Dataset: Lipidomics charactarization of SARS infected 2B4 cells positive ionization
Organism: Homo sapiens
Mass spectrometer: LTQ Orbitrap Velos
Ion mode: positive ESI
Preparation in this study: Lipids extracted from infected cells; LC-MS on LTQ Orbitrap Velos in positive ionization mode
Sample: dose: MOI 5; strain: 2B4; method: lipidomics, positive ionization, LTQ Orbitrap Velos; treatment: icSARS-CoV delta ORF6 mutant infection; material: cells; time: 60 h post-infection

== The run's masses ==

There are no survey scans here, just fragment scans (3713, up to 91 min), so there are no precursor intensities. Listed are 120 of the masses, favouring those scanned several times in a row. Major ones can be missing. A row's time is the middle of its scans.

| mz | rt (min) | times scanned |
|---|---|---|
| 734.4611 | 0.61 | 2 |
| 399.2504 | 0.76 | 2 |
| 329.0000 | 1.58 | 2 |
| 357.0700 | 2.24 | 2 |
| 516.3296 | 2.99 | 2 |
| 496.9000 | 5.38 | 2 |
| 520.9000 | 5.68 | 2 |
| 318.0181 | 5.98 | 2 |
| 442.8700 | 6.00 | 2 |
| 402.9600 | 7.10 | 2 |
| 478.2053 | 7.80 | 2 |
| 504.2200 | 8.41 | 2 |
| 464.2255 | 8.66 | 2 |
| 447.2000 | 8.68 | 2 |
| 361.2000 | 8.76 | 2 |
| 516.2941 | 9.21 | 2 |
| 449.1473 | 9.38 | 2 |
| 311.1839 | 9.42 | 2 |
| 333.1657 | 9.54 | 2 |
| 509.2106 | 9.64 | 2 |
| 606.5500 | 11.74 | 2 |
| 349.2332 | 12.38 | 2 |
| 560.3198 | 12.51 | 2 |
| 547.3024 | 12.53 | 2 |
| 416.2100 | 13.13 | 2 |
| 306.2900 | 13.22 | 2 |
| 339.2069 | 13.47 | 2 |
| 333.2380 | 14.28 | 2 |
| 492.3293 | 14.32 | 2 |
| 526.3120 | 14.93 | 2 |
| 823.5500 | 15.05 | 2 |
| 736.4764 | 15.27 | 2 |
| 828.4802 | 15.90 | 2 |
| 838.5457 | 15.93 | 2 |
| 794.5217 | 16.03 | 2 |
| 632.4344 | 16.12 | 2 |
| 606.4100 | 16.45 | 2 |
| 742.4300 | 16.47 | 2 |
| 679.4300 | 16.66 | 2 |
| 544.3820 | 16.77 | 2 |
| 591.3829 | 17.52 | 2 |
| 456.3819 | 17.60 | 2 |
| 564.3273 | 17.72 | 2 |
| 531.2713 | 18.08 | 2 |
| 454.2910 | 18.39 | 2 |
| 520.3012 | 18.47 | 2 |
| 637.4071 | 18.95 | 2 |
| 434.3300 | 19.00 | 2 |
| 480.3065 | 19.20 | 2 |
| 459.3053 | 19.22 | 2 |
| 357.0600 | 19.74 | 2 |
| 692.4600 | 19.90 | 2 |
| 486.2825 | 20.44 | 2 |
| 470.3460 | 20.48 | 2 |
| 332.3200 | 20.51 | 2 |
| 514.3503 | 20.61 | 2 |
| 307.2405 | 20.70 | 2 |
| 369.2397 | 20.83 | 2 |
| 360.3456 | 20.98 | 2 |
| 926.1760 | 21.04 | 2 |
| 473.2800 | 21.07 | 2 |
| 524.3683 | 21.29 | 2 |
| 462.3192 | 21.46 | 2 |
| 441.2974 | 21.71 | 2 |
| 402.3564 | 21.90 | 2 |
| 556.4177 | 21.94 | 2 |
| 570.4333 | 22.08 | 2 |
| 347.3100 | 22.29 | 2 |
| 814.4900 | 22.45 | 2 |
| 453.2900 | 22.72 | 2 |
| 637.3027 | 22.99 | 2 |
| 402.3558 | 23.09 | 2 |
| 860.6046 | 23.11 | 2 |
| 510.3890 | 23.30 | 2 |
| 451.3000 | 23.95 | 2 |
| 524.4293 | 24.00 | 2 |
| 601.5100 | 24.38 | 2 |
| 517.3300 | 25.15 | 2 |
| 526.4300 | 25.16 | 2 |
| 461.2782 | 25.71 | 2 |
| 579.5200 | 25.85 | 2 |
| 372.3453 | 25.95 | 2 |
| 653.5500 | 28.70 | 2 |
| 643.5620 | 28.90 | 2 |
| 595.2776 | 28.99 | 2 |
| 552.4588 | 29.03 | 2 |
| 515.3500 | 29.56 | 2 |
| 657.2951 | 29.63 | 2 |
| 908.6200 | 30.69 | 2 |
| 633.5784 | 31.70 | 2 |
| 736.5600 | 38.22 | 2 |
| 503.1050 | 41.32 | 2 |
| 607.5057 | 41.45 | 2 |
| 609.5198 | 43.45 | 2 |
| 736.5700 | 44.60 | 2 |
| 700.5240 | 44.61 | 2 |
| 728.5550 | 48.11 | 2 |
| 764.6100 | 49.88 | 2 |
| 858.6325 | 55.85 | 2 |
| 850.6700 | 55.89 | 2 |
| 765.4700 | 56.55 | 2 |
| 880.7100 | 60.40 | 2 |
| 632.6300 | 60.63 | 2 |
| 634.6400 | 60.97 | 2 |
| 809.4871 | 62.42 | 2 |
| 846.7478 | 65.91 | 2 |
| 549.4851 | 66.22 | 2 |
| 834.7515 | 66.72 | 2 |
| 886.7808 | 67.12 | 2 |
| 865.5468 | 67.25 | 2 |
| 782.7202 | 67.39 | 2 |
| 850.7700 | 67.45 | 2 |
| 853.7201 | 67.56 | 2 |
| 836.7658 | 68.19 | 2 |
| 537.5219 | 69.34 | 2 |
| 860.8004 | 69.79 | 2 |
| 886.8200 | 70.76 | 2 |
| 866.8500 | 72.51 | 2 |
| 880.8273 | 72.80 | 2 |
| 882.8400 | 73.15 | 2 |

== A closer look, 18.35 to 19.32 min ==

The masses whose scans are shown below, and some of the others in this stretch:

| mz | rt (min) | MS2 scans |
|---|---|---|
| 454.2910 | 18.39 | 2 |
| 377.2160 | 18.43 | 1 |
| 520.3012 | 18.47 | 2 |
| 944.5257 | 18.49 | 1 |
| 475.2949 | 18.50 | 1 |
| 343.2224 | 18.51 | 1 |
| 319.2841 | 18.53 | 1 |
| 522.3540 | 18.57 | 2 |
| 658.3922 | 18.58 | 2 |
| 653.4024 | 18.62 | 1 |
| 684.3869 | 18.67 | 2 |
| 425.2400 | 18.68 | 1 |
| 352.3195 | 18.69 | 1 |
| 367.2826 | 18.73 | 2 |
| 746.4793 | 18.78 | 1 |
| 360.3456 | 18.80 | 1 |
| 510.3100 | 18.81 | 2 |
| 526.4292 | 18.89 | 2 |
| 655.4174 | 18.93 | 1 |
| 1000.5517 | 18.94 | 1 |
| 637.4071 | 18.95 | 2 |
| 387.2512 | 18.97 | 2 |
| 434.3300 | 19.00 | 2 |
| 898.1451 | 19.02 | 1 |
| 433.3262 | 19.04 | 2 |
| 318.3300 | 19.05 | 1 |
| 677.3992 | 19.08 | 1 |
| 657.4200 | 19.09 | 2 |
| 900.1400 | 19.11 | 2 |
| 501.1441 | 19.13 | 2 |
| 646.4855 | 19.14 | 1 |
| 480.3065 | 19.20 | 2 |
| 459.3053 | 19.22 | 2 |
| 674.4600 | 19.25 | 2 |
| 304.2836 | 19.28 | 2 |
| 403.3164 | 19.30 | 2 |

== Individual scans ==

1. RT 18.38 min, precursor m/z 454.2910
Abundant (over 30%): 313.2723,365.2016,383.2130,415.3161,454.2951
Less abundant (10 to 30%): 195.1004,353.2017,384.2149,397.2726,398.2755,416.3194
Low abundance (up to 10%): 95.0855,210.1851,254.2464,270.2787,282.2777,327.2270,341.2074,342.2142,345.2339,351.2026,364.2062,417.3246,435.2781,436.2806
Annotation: [M+H]+ of LPE 16:0, C21H44NO7P (rule-based lipid annotation).
Assigned peaks: 95.0855 C7H11+ | 195.1004 C11H15O3+ | 210.1851 C13H24NO+ | 254.2464 C16H32NO+ | 270.2787 C17H36NO+ | 282.2777 C18H36NO+ | 313.2723 C19H37O3+ | 327.2270 C15H36O5P+ | 341.2074 C15H34O6P+ | 454.2951 precursor

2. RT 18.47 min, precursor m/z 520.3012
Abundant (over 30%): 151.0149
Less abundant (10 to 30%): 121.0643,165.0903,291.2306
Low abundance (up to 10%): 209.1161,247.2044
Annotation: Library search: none. Ranked ion formulas (unconfirmed): C25H47NO8P+, score 0.65. Assuming C25H47NO8P+: assigned product ions: 291.2306 C19H31O2+, 247.2044 C17H27O+, 209.1161 C12H17O3+, 165.0903 C10H13O2+, 151.0149 C4H8O4P+, 121.0643 C8H9O+.

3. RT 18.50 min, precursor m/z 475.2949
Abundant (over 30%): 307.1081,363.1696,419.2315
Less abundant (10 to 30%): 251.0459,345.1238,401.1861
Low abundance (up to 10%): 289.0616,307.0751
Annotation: Ion C28H44O4P+, likely [M+H]+ of C28H43O4P; structure open. Estimated probability 0.96. Class: Organic phosphoric acids and derivatives.
Assigned peaks: 251.0459 C12H12O4P+ | 307.1081 C16H20O4P+ | 363.1696 C20H28O4P+ | 419.2315 C24H36O4P+ (loss of C4H8)
Possible structures for C28H43O4P [M+H]+ (probability): 35% bis(2,4-ditert-butylphenyl) hydrogen phosphate, CC(C)(C)c1ccc(OP(=O)(O)Oc2ccc(C(C)(C)C)cc2C(C)(C)C)c(C(C)(C)C)c1 | 65% not listed

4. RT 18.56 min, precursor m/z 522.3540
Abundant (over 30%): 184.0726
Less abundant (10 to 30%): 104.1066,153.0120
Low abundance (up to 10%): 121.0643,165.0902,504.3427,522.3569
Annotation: Fragments are those of a lysophosphatidylcholine. Mass fits LPC 18:1, C26H52NO7P, as [M+H]+.
Assigned peaks: 104.1066 C5H14NO+ | 121.0643 C8H9O+ | 165.0902 C10H13O2+ | 184.0726 C5H15NO4P+ | 504.3427 C26H51NO6P+ (loss of H2O) | 522.3569 precursor

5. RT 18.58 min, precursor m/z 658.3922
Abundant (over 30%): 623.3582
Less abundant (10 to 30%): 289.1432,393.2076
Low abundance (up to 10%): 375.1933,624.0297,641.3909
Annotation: The ion is C37H56NO9+. This scan alone may not settle the call.

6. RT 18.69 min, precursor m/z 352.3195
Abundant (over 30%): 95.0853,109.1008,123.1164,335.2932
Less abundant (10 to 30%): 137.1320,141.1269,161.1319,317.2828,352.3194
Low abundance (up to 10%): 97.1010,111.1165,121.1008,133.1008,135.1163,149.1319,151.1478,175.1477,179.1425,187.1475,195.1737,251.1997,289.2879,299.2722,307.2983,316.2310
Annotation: The ion is C22H42NO2+. Estimated probability 0.99.
Assigned peaks: 95.0853 C7H11+ | 97.1010 C7H13+ | 109.1008 C8H13+ | 111.1165 C8H15+ | 121.1008 C9H13+ | 123.1164 C9H15+ | 133.1008 C10H13+ | 135.1163 C10H15+ | 137.1320 C10H17+ | 141.1269 C9H17O+ | 149.1319 C11H17+ | 151.1478 C11H19+ | 161.1319 C12H17+ | 175.1477 C13H19+ | 179.1425 C12H19O+ | 187.1475 C14H19+ | 195.1737 C13H23O+ | 251.1997 C16H27O2+ | 289.2879 C21H37+ (loss of CH5NO2) | 299.2722 C22H35+ (loss of 2 H2O + NH3) | 307.2983 C21H39O+ (loss of CH3NO) | 317.2828 C22H37O+ (loss of H2O + NH3) | 335.2932 C22H39O2+ (loss of NH3) | 352.3194 precursor

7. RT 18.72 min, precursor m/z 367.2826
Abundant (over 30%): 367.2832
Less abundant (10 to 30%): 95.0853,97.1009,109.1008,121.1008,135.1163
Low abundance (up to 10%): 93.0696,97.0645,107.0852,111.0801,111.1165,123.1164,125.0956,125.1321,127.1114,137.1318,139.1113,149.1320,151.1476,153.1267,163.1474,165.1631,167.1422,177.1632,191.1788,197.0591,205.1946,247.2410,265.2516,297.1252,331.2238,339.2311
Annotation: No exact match. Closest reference: MG 18:1 ([M+H-H2O]+ 339.2894), shifted by +27.9949 (+CO). Ion formula C22H39O4+. The formula is firmer than the structure.
Assigned peaks: 93.0696 C7H9+ | 95.0853 C7H11+ | 97.0645 C6H9O+ | 97.1009 C7H13+ | 107.0852 C8H11+ | 109.1008 C8H13+ | 111.0801 C7H11O+ | 111.1165 C8H15+ | 121.1008 C9H13+ | 123.1164 C9H15+ | 125.0956 C8H13O+ | 125.1321 C9H17+ | 135.1163 C10H15+ | 137.1318 C10H17+ | 139.1113 C9H15O+ | 149.1320 C11H17+ | 151.1476 C11H19+ | 153.1267 C10H17O+ | 163.1474 C12H19+ | 165.1631 C12H21+ | 167.1422 C11H19O+ | 177.1632 C13H21+ | 191.1788 C14H23+ | 247.2410 C18H31+ | 265.2516 C18H33O+ | 367.2832 precursor

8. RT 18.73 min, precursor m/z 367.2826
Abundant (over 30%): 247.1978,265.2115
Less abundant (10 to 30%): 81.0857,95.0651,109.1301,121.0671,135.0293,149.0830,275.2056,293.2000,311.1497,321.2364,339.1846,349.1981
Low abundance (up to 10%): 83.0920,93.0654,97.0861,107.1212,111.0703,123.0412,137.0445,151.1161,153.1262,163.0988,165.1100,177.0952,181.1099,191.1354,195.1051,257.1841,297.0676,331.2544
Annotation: Tentative composition C22H39O4+. This scan alone may not settle the call. Much of the strong signal is not assigned to this ion.

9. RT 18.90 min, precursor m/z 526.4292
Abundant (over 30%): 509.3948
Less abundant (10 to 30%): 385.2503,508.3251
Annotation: The ion is C27H60NO8+. This scan alone may not settle the call.

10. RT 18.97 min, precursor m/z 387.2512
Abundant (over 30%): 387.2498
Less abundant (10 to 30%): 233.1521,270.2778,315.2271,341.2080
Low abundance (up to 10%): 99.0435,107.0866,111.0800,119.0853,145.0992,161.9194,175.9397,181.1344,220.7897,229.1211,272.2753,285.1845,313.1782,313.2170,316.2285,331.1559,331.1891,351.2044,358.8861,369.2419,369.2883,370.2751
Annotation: Tentative composition C24H35O4+.

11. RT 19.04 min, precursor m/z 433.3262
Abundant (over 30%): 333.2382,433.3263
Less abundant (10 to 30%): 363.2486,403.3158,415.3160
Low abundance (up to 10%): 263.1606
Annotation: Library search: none. Ranked ion formulas (unconfirmed): C25H46NaO4+, score 0.32; C22H45N2O6+, score 0.13. Neutral losses: H2O to 415.3160, CH2O to 403.3158.

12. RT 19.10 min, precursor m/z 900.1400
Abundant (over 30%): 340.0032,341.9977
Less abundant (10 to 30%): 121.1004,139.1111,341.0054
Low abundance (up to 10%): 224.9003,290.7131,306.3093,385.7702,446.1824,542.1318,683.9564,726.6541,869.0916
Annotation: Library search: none. No formula scored well. Small ions: 139.1111 C9H15O+, 121.1004 C9H13+.

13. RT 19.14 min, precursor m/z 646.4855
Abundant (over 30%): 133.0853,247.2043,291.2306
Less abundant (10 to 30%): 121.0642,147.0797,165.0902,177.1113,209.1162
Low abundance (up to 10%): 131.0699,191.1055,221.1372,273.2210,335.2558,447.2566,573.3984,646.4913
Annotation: Ion C35H68NO9+, likely [M+NH4]+ of C35H64O9; structure open. Estimated probability 0.92.
Assigned peaks: 121.0642 C8H9O+ | 131.0699 C6H11O3+ | 147.0797 C10H11O+ | 165.0902 C10H13O2+ | 191.1055 C12H15O2+ | 209.1162 C12H17O3+ | 247.2043 C17H27O+ | 273.2210 C19H29O+ | 291.2306 C19H31O2+ | 335.2558 C21H35O3+ | 447.2566 C22H39O9+ | 573.3984 C31H57O9+ (loss of C4H11N) | 646.4913 precursor
Possible structures for C35H64O9 [M+NH4]+ (probability): 8% CCCCCCCCCc1ccc(OCCOCCOCCOCCOCCOCCOCCOCCOCCCC)cc1 | 6% CCCCCCCCCc1ccc(OCCOCCOCCOCCOCCOCCOCCOCCOC(C)(C)C)cc1 (in silico) | 86% not listed

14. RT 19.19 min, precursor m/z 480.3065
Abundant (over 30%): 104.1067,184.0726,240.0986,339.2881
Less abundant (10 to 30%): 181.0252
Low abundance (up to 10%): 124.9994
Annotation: The ion is C23H47NO7P+. Estimated probability 1.00.
Assigned peaks: 104.1067 C5H14NO+ | 124.9994 C2H6O4P+ | 181.0252 C5H10O5P+ | 184.0726 C5H15NO4P+ | 240.0986 C8H19NO5P+ | 339.2881 C21H39O3+

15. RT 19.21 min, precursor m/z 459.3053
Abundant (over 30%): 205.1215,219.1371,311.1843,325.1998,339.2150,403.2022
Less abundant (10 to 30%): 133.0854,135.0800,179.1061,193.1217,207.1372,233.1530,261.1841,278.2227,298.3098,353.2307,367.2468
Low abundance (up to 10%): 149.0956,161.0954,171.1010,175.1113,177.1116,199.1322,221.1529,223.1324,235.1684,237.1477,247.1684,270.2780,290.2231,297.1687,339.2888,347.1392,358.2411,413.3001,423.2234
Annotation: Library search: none. Ranked ion formulas (unconfirmed): C23H43N2O7+, score 0.55; C26H44NaO5+, score 0.24. Top candidate: [M+H]+ of C23H42N2O7. Assuming C23H43N2O7+: assigned ions: 413.3001 C22H41N2O5+, 367.2468 C21H35O5+, 353.2307 C20H33O5+, 339.2888 C21H39O3+, 339.2150 C19H31O5+, 325.1998 C18H29O5+, 311.1843 C17H27O5+, 298.3098 C19H40NO+, 297.1687 C16H25O5+, 270.2780 C17H36NO+, 247.1684 C16H23O2+, 237.1477 C14H21O3+, 235.1684 C15H23O2+, 233.1530 C15H21O2+, 223.1324 C13H19O3+, 221.1529 C14H21O2+, 219.1371 C14H19O2+, 207.1372 C13H19O2+, 205.1215 C13H17O2+, 199.1322 C11H19O3+, 193.1217 C12H17O2+, 179.1061 C11H15O2+, 177.1116 C8H17O4+, 175.1113 C12H15O+, 171.1010 C9H15O3+, 161.0954 C11H13O+, 149.0956 C10H13O+, 135.0800 C9H11O+, 133.0854 C6H13O3+.

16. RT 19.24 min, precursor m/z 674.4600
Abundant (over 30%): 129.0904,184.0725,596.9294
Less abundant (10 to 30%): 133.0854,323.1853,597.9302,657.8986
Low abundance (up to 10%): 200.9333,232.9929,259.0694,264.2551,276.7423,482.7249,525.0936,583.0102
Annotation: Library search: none. No formula scored well. Small ions: 133.0854 C6H13O3+, 129.0904 C7H13O2+.

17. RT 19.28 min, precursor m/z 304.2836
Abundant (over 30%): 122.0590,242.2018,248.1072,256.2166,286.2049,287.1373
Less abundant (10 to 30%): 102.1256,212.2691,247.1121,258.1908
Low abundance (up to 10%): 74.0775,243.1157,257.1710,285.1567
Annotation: The ion is C17H38NO3+. This scan alone may not settle the call. Much of the strong signal is not assigned to this ion.

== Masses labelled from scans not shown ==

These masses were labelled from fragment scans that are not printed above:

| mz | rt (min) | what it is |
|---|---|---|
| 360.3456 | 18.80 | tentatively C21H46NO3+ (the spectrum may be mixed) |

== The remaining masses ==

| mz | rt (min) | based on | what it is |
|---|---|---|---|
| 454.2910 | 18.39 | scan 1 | LPE 16:0, C21H44NO7P [M+H]+ |
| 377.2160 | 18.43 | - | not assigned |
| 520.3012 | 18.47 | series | probably a PEG-type polymer or detergent, one of a series 44.026 Da apart in neutral mass |
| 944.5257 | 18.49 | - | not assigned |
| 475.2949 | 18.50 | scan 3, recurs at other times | probably C28H43O4P [M+H]+ (perhaps background, or a peak's tail) |
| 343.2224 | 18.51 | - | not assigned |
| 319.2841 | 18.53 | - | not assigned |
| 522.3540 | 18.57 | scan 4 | LPC 18:1, C26H52NO7P [M+H]+ |
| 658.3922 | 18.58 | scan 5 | probably C37H56NO9+ |
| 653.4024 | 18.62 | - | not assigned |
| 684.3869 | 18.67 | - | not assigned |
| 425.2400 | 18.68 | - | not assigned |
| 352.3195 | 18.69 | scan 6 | C22H42NO2+ |
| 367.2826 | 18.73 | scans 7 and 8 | C22H39O4+ |
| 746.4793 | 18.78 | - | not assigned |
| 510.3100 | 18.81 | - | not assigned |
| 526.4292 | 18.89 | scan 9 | probably C27H60NO8+ |
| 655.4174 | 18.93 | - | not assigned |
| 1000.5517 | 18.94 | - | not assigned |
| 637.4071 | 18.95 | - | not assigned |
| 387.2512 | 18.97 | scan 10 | tentatively C24H35O4+ |
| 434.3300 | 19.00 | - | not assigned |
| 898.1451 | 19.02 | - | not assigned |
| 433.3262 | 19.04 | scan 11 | not assigned |
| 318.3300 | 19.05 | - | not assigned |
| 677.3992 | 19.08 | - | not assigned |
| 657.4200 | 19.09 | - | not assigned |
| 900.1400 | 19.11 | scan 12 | not assigned |
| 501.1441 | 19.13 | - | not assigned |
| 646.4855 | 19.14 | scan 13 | probably C35H64O9 [M+NH4]+ |
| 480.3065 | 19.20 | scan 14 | C23H47NO7P+ |
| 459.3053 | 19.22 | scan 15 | not assigned |
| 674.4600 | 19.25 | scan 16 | not assigned |
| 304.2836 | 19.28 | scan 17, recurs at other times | probably C17H38NO3+ (the spectrum may be mixed) (perhaps background, or a peak's tail) |
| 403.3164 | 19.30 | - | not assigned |